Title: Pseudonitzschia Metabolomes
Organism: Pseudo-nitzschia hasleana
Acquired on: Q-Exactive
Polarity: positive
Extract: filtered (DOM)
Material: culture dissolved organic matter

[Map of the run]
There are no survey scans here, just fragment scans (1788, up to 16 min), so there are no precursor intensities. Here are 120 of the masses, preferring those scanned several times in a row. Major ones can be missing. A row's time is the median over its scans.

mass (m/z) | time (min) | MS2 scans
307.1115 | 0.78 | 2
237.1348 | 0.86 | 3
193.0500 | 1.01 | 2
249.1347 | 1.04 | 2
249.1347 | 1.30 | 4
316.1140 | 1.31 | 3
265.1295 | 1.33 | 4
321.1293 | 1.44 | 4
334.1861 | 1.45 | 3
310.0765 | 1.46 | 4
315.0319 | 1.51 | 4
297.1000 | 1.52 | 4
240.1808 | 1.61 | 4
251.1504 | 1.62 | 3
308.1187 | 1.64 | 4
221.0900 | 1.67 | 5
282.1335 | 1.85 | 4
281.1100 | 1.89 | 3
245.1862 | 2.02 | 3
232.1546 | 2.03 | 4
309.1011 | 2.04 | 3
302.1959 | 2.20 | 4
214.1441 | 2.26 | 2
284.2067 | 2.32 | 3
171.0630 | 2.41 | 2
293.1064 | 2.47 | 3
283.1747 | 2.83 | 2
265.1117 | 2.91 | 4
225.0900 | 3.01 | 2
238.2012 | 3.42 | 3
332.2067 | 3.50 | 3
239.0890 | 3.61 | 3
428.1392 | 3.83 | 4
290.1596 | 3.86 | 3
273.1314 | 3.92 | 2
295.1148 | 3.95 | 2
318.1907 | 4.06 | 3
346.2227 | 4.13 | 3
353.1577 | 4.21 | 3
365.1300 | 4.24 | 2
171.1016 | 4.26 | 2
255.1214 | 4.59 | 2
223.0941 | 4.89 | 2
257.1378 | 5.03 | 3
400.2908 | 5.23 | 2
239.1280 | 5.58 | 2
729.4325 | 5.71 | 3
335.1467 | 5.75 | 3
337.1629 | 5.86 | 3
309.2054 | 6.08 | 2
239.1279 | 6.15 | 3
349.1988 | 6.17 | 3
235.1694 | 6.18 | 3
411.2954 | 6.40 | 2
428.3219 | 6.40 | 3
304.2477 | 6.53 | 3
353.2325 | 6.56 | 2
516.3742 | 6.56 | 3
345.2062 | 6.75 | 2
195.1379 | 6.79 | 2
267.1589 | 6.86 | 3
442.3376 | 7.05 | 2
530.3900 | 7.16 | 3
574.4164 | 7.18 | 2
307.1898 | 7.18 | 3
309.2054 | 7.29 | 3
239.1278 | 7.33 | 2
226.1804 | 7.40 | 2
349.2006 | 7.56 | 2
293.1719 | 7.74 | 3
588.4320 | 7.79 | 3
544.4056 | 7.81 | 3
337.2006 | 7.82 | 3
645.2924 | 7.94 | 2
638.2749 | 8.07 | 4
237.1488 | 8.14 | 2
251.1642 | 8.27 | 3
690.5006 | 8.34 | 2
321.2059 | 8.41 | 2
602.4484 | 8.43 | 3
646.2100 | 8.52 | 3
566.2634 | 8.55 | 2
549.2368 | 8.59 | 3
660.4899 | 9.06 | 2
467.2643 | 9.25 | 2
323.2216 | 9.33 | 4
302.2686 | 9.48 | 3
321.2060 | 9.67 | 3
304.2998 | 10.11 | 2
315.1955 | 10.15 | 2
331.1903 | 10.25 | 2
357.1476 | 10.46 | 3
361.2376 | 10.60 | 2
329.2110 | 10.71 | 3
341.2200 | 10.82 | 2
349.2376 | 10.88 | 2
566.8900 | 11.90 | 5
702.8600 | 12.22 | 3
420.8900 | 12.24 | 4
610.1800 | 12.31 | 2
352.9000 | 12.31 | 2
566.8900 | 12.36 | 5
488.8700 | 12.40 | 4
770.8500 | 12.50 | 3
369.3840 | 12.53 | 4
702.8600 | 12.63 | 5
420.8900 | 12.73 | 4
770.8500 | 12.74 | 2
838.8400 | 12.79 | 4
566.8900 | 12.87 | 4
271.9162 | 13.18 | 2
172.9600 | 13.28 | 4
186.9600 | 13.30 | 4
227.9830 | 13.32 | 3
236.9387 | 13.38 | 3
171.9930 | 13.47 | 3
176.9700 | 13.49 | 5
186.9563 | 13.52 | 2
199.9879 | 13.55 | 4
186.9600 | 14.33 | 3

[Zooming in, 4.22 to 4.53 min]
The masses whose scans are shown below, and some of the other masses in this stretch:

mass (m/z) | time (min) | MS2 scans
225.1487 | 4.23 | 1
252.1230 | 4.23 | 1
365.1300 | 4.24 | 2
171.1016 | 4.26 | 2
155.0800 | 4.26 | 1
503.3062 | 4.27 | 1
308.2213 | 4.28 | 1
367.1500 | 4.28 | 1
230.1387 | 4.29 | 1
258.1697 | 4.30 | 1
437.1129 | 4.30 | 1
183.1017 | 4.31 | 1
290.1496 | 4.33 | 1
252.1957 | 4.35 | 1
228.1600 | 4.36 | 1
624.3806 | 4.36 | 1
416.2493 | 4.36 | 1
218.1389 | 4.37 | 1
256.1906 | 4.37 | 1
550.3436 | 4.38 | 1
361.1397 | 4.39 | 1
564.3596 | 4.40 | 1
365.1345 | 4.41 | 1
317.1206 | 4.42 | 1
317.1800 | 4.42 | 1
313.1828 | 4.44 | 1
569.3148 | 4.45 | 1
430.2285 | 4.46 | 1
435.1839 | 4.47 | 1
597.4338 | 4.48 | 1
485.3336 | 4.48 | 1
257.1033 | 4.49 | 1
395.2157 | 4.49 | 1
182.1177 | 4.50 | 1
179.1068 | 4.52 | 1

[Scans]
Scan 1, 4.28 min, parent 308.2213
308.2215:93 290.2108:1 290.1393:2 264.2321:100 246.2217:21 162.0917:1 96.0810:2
Best formula C18H29NO3 as [M+H]+; not identified further.

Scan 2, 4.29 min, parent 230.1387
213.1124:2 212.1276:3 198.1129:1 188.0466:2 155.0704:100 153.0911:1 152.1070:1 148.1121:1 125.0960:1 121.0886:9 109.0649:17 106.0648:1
Ion C11H20NO4+, likely [M+NH4]+ of C11H16O4; structure open. Confidence 0.78.

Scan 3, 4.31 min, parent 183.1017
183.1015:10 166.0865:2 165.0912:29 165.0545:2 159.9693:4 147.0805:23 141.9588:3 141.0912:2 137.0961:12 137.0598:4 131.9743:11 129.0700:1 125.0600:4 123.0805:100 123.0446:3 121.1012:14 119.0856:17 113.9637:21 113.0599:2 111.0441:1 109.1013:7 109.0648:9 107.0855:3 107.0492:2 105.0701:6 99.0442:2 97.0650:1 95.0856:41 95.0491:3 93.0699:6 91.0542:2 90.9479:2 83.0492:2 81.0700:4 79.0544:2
Ion C10H15O3+, likely [M+H]+ of C10H14O3; structure open. Confidence 0.89.

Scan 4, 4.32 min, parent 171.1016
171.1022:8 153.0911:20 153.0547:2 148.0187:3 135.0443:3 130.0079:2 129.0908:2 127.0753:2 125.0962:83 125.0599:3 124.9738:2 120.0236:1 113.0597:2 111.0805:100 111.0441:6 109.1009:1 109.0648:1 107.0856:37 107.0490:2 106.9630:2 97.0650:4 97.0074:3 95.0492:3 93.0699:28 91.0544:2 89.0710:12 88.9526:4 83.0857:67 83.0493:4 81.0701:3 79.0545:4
Ion C9H15O3+, likely [M+H]+ of C9H14O3; structure open. Confidence 0.91.

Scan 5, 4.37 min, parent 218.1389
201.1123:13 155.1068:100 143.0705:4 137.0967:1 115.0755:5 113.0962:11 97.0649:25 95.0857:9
Composition C10H20NO4+; not identified further. Confidence 1.00.

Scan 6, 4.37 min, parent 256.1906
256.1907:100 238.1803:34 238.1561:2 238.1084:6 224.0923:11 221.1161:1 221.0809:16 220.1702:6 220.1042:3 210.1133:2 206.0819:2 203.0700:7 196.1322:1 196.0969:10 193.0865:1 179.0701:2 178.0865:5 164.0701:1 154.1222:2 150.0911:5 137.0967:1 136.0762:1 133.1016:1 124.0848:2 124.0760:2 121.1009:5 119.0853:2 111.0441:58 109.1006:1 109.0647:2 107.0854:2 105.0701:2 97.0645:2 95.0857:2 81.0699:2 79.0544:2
Composition C14H26NO3+; not identified further. Confidence 0.99.

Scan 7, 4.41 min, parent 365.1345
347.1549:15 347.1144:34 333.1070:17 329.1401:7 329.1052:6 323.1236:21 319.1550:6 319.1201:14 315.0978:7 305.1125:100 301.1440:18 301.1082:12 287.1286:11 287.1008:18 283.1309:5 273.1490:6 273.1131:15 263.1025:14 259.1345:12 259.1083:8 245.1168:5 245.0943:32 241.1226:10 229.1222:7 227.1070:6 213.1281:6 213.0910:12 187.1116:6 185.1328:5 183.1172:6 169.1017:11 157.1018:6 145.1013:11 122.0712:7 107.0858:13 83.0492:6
Mass differences fit C2H2O to 323.1236, C2H4O2 to 305.1125. By mass alone: 169.1017 C13H13+, 145.1013 C11H13+, 122.0712 C6H8N3+, 107.0858 C8H11+, 83.0492 C5H7O+.

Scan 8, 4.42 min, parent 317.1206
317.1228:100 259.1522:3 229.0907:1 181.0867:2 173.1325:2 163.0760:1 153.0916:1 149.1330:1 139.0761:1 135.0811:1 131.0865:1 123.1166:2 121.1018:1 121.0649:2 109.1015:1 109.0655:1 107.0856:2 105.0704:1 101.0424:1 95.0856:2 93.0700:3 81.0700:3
Ion C12H22NaO8+, likely [M+Na]+ of C12H22O8; structure open. Another ion of the same compound would help confirm this. Confidence 0.77.

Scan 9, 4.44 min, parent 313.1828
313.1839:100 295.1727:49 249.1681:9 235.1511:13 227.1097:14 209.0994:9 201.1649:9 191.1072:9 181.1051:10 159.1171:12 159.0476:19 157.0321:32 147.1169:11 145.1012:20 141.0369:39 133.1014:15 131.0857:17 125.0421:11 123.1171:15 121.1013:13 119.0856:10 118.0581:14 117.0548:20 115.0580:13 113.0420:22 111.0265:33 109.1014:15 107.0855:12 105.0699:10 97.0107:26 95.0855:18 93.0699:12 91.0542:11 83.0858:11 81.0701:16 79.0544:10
Mass differences fit H2O to 295.1727. Best ion formula, uncertain: C17H29O3S+. A better scan would help confirm this. Confidence 0.82.

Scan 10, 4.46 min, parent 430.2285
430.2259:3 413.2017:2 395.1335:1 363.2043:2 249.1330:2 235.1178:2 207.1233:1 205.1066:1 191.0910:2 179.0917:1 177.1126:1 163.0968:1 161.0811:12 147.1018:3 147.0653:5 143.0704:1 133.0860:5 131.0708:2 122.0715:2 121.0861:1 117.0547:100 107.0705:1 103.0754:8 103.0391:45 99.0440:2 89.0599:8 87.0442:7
Likely COC(=O)COCCOCCOCCOCCOCCOCCOCC(=O)O (C17H32O11, [M+NH4]+). Confidence 0.74.
Candidates for C17H32O11 [M+NH4]+, with the chance of each: COC(=O)COCCOCCOCCOCCOCCOCCOCC(=O)O, p=0.74; not listed, p=0.26

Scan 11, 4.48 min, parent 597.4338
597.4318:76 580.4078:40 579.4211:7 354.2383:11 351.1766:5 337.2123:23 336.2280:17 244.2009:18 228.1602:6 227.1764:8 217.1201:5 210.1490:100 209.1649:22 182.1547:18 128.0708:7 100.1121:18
Ion C30H57N6O6+, likely [M+H]+ of C30H56N6O6; structure open. Confidence 0.92.
Candidates for C30H56N6O6 [M+H]+, with the chance of each: NC(=O)CCCCC(=O)NCCCCCCNC(=O)CCCCC(=O)NCCCCCCNC(=O)CCCCC(N)=O (in silico), p=0.14; not listed, p=0.86

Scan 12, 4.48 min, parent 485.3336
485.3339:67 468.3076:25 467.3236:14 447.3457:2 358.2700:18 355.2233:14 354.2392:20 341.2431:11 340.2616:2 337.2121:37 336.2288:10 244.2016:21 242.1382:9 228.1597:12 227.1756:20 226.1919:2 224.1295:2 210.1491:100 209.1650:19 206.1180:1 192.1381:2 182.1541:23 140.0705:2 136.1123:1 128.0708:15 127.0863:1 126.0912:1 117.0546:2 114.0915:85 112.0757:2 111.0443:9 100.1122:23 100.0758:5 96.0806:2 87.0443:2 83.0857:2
Ion C24H45N4O6+, likely [M+H]+ of C24H44N4O6; structure open. Confidence 0.98. Class: Fatty Acyls.

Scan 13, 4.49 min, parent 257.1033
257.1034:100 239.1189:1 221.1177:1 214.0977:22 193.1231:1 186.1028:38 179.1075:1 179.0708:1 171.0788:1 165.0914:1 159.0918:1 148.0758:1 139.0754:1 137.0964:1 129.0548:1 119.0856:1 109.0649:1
Mass differences fit HNCO to 214.0977. Likely Lumiflavin, Cc1cc2nc3c(O)nc(=O)nc-3n(C)c2cc1C (C13H12N4O2, [M+H]+). Confidence 0.81.
Candidates for C13H12N4O2 [M+H]+, with the chance of each: Lumiflavin, Cc1cc2nc3c(O)nc(=O)nc-3n(C)c2cc1C, p=0.81; not listed, p=0.19

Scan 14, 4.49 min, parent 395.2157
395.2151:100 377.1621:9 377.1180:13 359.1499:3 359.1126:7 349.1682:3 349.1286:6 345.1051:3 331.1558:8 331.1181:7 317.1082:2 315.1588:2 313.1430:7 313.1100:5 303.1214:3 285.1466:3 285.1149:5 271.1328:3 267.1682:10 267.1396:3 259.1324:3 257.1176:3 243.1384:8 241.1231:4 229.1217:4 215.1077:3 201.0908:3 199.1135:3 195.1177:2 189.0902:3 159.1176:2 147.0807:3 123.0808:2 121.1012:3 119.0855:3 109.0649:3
Composition C18H32N2NaO6+; not identified further. Another ion of the same compound would help confirm this.

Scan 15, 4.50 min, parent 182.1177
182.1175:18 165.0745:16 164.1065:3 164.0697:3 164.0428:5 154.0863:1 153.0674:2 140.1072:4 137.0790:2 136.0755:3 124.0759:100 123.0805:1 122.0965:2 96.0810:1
Ion C10H16NO2+, likely [M+H]+ of C10H15NO2; structure open. Confidence 0.79.

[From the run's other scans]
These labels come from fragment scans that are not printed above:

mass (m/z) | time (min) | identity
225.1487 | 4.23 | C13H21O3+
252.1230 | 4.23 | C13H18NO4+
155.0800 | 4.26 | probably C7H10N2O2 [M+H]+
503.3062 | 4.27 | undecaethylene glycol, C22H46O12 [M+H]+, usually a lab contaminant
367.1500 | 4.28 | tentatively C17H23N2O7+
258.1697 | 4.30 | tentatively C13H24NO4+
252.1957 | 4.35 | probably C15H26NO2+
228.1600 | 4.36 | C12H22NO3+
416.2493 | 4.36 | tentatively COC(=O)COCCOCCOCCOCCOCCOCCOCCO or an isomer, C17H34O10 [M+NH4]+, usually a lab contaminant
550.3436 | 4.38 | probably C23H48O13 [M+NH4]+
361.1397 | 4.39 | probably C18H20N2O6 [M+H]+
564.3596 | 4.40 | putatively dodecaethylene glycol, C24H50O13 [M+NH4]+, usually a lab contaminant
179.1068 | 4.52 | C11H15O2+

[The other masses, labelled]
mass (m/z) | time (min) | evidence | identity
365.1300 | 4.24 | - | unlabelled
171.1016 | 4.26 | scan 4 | probably C9H14O3 [M+H]+
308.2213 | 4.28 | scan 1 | probably C18H29NO3 [M+H]+
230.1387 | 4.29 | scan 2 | probably C11H16O4 [M+NH4]+
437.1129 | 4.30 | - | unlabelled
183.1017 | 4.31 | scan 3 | probably C10H14O3 [M+H]+
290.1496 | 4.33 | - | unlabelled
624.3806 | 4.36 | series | probably an ethoxylated polymer, one of a series with steps of C2H4O
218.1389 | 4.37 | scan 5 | C10H20NO4+
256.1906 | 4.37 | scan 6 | C14H26NO3+
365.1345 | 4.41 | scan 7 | unlabelled
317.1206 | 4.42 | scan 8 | probably C12H22O8 [M+Na]+
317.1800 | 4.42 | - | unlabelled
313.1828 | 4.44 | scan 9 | tentatively C17H29O3S+
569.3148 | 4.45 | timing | probably [M+Na]+ of the molecule that gives 564.3596 (putatively dodecaethylene glycol), usually a lab contaminant
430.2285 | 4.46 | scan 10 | likely COC(=O)COCCOCCOCCOCCOCCOCCOCC(=O)O, C17H32O11 [M+NH4]+, usually a lab contaminant
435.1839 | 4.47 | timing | probably [M+Na]+ of the molecule that gives 430.2285 (likely COC(=O)COCCOCCOCCOCCOCCOCCOCC(=O)O), usually a lab contaminant
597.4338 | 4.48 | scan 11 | probably C30H56N6O6 [M+H]+
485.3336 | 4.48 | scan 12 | probably C24H44N4O6 [M+H]+
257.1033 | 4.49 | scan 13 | likely Lumiflavin, C13H12N4O2 [M+H]+
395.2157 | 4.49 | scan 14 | probably C18H32N2NaO6+
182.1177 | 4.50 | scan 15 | probably C10H15NO2 [M+H]+

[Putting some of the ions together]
- At 4.40 min, 2 masses probably come from one molecule, putatively dodecaethylene glycol (C24H50O13), usually a lab contaminant: 564.3596 [M+NH4]+ and 569.3148 [M+Na]+.
- At 4.46 min, 2 masses probably come from one molecule, likely COC(=O)COCCOCCOCCOCCOCCOCCOCC(=O)O (C17H32O11), usually a lab contaminant: 430.2285 [M+NH4]+ and 435.1839 [M+Na]+.